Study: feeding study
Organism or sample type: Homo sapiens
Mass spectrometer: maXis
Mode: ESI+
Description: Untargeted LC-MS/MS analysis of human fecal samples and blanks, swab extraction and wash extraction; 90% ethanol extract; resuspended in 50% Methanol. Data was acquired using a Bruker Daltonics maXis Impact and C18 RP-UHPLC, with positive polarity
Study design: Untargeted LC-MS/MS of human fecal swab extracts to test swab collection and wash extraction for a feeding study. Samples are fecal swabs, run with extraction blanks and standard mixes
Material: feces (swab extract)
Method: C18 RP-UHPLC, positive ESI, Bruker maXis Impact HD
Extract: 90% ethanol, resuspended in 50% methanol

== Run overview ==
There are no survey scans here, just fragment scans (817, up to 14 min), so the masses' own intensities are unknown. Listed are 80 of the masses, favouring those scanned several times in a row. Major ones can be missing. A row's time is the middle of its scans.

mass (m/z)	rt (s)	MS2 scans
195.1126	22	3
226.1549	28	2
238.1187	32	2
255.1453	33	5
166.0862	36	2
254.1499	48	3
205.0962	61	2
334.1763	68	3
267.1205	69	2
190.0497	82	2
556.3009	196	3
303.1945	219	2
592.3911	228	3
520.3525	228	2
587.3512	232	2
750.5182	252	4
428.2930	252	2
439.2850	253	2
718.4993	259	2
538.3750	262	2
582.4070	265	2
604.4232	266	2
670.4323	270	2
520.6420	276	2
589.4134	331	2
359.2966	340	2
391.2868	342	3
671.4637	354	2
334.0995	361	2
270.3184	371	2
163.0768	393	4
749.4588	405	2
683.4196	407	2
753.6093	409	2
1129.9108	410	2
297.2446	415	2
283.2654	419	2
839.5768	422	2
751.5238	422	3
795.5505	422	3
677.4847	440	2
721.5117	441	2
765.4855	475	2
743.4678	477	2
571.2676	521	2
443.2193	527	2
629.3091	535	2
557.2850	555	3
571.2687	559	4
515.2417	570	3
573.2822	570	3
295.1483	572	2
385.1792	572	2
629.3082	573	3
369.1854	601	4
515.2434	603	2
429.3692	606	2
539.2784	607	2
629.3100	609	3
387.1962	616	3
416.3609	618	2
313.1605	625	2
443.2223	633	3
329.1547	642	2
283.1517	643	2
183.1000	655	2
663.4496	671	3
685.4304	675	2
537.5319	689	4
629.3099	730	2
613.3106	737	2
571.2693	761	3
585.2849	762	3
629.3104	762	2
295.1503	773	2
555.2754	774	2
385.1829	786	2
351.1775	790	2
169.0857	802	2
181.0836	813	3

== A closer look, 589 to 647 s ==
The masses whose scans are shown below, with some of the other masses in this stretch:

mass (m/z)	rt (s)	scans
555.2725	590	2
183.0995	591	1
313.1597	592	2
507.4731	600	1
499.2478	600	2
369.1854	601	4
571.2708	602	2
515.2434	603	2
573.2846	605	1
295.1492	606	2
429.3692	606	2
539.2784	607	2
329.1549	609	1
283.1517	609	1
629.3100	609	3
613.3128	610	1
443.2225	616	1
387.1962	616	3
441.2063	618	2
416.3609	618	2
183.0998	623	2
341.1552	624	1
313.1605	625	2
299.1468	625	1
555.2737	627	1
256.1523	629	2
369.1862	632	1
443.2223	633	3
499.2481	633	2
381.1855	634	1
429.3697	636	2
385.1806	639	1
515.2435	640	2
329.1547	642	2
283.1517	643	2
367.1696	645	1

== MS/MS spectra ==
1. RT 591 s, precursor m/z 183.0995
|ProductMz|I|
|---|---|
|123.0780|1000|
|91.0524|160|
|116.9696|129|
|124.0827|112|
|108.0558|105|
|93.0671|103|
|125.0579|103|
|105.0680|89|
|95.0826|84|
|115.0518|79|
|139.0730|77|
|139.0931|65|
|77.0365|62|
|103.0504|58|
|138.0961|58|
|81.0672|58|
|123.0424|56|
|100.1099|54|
Tentative composition C6H11N6O+.

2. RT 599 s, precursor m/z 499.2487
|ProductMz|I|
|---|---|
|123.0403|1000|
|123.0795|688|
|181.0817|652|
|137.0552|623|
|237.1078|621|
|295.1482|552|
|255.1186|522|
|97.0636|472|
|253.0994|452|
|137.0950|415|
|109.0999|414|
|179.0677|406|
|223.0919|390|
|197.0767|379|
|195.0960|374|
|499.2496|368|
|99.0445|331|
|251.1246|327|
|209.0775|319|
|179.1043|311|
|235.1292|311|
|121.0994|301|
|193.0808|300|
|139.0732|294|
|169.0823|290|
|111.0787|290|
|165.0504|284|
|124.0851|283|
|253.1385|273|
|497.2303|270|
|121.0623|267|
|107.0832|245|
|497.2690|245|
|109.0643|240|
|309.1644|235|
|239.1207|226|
Tentative composition C23H40NaO10+.
Annotated peaks: m/z 99.0445 C5H7O2+; m/z 111.0787 C5H12NaO+; m/z 121.0623 C6H10NaO+; m/z 139.0732 C6H12NaO2+; m/z 179.0677 C8H12NaO3+; m/z 179.1043 C9H16NaO2+; m/z 209.0775 C9H14NaO4+; m/z 235.1292 C12H20NaO3+; m/z 251.1246 C12H20NaO4+; m/z 499.2496 precursor

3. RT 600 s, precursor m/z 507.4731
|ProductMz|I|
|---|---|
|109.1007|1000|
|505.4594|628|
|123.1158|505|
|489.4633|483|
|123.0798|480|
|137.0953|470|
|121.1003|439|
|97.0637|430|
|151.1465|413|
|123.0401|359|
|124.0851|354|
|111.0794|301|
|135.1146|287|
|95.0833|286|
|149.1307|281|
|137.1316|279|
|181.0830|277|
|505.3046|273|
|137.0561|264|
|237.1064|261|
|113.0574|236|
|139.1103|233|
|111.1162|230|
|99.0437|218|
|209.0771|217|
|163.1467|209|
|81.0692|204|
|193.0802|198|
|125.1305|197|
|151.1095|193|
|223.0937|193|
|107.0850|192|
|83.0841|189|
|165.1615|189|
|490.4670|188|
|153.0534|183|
Precursor loses H2O to 489.4633. Fragments with one fitting formula: 111.1162 C8H15+, 83.0841 C6H11+.

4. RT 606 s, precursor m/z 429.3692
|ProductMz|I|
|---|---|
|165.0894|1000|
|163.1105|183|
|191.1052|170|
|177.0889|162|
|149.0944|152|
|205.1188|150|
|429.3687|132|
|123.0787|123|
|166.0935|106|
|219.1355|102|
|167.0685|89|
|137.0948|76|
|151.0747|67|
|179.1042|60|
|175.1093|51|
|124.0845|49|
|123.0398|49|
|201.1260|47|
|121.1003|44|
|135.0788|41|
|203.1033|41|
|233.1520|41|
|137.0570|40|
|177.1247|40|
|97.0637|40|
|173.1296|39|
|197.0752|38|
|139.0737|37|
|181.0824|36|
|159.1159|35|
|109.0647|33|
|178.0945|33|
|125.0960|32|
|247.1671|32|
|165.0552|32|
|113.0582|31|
Ranked ion formulas (unconfirmed): C24H49N2O4+, score 0.16.

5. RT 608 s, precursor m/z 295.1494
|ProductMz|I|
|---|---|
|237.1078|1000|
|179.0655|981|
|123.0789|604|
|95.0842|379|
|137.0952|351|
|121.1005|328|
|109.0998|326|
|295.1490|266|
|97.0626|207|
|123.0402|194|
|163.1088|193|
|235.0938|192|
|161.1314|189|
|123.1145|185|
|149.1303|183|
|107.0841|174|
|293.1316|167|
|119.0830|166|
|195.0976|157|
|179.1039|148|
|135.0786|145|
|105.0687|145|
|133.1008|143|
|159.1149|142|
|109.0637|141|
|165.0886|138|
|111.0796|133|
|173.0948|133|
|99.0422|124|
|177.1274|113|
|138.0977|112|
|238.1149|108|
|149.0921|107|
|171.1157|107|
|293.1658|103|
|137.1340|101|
Precursor loses C6H10O4 to 149.0921. Fragments with one fitting formula: 137.1340 C10H17+.

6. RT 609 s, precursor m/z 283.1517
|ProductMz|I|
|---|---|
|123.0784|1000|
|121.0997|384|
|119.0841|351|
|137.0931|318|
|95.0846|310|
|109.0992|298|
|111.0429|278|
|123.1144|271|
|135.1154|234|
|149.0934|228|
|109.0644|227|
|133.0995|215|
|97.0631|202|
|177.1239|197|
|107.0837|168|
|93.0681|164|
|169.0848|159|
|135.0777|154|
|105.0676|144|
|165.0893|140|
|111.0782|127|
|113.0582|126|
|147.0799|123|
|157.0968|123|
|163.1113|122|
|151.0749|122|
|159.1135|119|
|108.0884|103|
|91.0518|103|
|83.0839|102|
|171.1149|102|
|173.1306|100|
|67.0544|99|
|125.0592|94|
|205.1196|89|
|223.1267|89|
Precursor loses C6H10O4 to 137.0931, C6H10O5 to 121.0997.

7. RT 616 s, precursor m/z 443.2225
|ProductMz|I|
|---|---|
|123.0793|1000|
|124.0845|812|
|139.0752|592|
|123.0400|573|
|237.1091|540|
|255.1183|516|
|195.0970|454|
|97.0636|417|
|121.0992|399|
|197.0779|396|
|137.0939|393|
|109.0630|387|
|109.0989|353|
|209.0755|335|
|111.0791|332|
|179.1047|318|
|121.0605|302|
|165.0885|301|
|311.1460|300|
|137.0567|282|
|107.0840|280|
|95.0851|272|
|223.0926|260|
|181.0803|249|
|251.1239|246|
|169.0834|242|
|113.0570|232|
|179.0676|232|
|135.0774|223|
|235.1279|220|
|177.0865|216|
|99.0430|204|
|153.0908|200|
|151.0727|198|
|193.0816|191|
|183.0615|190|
Tentative composition C20H36NaO9+. This scan alone may not settle the call.
Annotated peaks: m/z 109.0630 C5H10NaO+; m/z 111.0791 C5H12NaO+; m/z 113.0570 C4H10NaO2+; m/z 135.0774 C7H12NaO+; m/z 137.0567 C6H10NaO2+; m/z 137.0939 C7H14NaO+; m/z 151.0727 C7H12NaO2+; m/z 165.0885 C8H14NaO2+; m/z 169.0834 C7H14NaO3+; m/z 179.0676 C8H12NaO3+; m/z 179.1047 C9H16NaO2+; m/z 197.0779 C8H14NaO4+; m/z 237.1091 C11H18NaO4+; m/z 251.1239 C12H20NaO4+; m/z 311.1460 C14H24NaO6+

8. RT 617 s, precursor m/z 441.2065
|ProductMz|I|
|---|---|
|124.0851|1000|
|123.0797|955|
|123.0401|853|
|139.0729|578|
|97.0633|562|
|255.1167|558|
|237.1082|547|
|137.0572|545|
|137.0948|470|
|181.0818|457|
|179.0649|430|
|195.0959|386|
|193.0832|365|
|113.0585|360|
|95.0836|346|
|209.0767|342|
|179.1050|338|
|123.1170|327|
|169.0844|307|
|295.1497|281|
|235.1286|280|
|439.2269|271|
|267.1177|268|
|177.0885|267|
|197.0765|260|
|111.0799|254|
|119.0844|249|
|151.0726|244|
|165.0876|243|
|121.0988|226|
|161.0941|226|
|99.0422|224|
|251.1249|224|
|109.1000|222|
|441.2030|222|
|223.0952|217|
Precursor loses C6H10O4 to 295.1497.

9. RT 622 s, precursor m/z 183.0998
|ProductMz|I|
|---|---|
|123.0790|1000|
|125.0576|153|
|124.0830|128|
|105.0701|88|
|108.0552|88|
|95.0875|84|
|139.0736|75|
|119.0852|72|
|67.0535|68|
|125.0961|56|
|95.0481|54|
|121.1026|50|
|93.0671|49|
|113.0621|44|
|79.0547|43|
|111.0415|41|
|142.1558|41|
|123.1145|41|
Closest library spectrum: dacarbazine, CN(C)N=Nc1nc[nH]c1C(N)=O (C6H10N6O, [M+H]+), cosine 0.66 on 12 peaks; too weak to name it.

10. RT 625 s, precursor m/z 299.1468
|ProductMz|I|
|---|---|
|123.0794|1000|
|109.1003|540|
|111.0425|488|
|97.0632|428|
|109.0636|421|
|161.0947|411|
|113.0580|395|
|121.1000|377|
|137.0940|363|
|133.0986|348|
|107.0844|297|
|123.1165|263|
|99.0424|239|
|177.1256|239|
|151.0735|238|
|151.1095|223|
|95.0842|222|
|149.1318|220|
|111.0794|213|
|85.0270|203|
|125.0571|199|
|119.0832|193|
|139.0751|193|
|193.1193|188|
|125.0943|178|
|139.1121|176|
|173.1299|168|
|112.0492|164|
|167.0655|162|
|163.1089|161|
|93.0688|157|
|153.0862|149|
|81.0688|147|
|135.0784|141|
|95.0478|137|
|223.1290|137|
Tentative composition C15H23O6+.

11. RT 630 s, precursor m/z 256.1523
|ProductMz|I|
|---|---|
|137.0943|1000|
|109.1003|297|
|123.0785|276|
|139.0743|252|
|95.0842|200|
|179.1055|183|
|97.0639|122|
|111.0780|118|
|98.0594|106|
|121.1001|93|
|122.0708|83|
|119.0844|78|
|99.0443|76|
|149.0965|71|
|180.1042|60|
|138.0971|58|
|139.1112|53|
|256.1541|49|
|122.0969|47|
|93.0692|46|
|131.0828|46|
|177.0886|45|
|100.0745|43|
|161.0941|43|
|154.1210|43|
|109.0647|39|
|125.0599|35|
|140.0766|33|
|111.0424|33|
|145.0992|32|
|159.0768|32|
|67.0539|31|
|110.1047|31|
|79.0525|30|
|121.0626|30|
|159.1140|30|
Composition C13H22NO4+; not identified further. Much of the strong signal is not assigned to this ion.

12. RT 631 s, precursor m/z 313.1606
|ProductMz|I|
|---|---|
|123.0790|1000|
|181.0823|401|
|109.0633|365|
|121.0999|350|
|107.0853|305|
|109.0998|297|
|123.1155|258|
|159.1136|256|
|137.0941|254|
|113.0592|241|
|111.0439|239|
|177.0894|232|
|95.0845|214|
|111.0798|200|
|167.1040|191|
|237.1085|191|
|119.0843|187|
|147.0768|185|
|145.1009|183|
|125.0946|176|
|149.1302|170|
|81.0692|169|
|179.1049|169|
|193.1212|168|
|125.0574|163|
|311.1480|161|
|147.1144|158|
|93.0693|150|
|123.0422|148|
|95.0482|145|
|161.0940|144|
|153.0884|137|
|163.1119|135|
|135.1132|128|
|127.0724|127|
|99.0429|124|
Tentative composition C14H26NaO6+. This ion alone may not settle the call.
Annotated peaks: m/z 109.0633 C5H10NaO+; m/z 123.0422 C5H8NaO2+; m/z 125.0574 C5H10NaO2+; m/z 125.0946 C6H14NaO+; m/z 127.0724 C5H12NaO2+; m/z 137.0941 C7H14NaO+; m/z 153.0884 C7H14NaO2+; m/z 161.0940 C9H14NaO+; m/z 167.1040 C8H16NaO2+; m/z 177.0894 C9H14NaO2+; m/z 179.1049 C9H16NaO2+; m/z 181.0823 C8H14NaO3+; m/z 237.1085 C11H18NaO4+ loss of C3H8O2

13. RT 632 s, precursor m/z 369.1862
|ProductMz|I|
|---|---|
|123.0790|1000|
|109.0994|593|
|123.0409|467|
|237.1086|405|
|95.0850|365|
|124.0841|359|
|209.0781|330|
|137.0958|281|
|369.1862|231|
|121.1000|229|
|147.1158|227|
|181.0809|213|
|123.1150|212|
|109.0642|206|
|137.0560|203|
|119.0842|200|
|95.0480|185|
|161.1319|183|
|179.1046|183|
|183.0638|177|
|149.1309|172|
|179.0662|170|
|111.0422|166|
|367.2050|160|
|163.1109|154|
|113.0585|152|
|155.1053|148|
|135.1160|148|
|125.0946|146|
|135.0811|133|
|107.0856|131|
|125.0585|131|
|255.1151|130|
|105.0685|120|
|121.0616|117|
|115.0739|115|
Tentative composition C17H30NaO7+. This scan alone may not settle the call.
Annotated peaks: m/z 107.0856 C8H11+; m/z 111.0422 C4H8NaO2+; m/z 121.0616 C6H10NaO+; m/z 123.0409 C5H8NaO2+; m/z 125.0946 C6H14NaO+; m/z 135.0811 C9H11O+; m/z 155.1053 C7H16NaO2+; m/z 179.1046 C9H16NaO2+; m/z 183.0638 C7H12NaO4+; m/z 209.0781 C9H14NaO4+; m/z 237.1086 C11H18NaO4+; m/z 369.1862 precursor

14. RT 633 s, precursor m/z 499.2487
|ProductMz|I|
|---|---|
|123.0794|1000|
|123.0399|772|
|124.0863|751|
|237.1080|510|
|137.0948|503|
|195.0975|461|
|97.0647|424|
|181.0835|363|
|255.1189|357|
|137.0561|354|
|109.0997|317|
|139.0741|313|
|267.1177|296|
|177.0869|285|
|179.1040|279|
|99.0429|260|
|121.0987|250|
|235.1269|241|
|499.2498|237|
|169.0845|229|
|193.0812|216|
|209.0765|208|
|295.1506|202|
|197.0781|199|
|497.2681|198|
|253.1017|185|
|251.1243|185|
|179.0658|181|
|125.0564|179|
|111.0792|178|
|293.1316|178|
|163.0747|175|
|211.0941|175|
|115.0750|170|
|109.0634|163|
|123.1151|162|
Tentative composition C23H40NaO10+.
Annotated peaks: m/z 109.0634 C5H10NaO+; m/z 115.0750 C6H11O2+; m/z 125.0564 C5H10NaO2+; m/z 137.0561 C6H10NaO2+; m/z 137.0948 C7H14NaO+; m/z 139.0741 C6H12NaO2+; m/z 169.0845 C7H14NaO3+; m/z 179.1040 C9H16NaO2+; m/z 181.0835 C8H14NaO3+; m/z 197.0781 C8H14NaO4+; m/z 211.0941 C9H16NaO4+; m/z 251.1243 C12H20NaO4+; m/z 295.1506 C14H24NaO5+; m/z 499.2498 precursor

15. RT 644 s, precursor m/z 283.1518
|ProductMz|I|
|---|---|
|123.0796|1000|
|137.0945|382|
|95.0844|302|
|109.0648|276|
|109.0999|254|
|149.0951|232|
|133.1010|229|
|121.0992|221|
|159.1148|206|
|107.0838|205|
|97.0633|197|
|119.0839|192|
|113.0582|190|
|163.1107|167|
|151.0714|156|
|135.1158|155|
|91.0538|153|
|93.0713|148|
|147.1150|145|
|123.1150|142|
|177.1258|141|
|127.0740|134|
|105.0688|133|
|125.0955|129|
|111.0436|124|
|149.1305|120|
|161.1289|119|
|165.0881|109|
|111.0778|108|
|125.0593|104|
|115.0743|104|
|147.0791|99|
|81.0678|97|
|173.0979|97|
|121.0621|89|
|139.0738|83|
Precursor loses C6H10O4 to 137.0945, C6H10O5 to 121.0992. Fragments with one fitting formula: 93.0713 C7H9+.

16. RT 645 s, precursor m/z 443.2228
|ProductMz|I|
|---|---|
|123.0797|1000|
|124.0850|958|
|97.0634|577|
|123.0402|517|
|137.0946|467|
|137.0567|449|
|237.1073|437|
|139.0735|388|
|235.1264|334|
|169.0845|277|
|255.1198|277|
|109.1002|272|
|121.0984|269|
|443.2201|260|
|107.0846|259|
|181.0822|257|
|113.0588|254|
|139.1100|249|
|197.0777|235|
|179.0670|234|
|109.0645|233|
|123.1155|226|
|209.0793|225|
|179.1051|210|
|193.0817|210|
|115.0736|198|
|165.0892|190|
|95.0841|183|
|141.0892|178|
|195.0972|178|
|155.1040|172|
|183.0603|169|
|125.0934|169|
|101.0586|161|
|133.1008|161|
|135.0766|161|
Tentative composition C20H36NaO9+. This scan alone may not settle the call.
Annotated peaks: m/z 97.0634 C4H10NaO+; m/z 101.0586 C5H9O2+; m/z 125.0934 C6H14NaO+; m/z 137.0567 C6H10NaO2+; m/z 137.0946 C7H14NaO+; m/z 139.0735 C6H12NaO2+; m/z 139.1100 C7H16NaO+; m/z 141.0892 C6H14NaO2+; m/z 155.1040 C7H16NaO2+; m/z 165.0892 C8H14NaO2+; m/z 169.0845 C7H14NaO3+; m/z 179.0670 C8H12NaO3+; m/z 179.1051 C9H16NaO2+; m/z 197.0777 C8H14NaO4+; m/z 209.0793 C9H14NaO4+; m/z 255.1198 C11H20NaO5+

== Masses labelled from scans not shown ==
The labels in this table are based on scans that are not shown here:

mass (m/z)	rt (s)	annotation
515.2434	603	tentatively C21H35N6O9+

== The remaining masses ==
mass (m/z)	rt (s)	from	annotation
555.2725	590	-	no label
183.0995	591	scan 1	tentatively C6H11N6O+
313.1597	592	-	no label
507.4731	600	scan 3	no label
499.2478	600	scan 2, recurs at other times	tentatively C23H40NaO10+ (perhaps background, or a peak's tail)
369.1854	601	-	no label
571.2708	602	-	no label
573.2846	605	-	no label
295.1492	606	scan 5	no label
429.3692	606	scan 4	no label
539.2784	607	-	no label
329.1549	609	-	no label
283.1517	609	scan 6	no label
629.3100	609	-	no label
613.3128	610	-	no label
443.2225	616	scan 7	tentatively C20H36NaO9+
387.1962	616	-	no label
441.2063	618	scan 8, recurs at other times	no label (perhaps background, or a peak's tail)
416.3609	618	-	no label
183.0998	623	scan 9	no label
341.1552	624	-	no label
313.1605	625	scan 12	tentatively C14H26NaO6+
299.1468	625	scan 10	tentatively C15H23O6+
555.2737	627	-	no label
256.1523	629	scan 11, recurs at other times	probably C13H22NO4+ (the spectrum may be mixed) (perhaps background, or a peak's tail)
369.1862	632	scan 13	tentatively C17H30NaO7+
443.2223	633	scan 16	tentatively C20H36NaO9+
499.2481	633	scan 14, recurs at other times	tentatively C23H40NaO10+ (perhaps background, or a peak's tail)
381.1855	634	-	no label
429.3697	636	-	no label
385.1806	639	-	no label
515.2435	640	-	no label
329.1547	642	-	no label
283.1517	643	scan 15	no label
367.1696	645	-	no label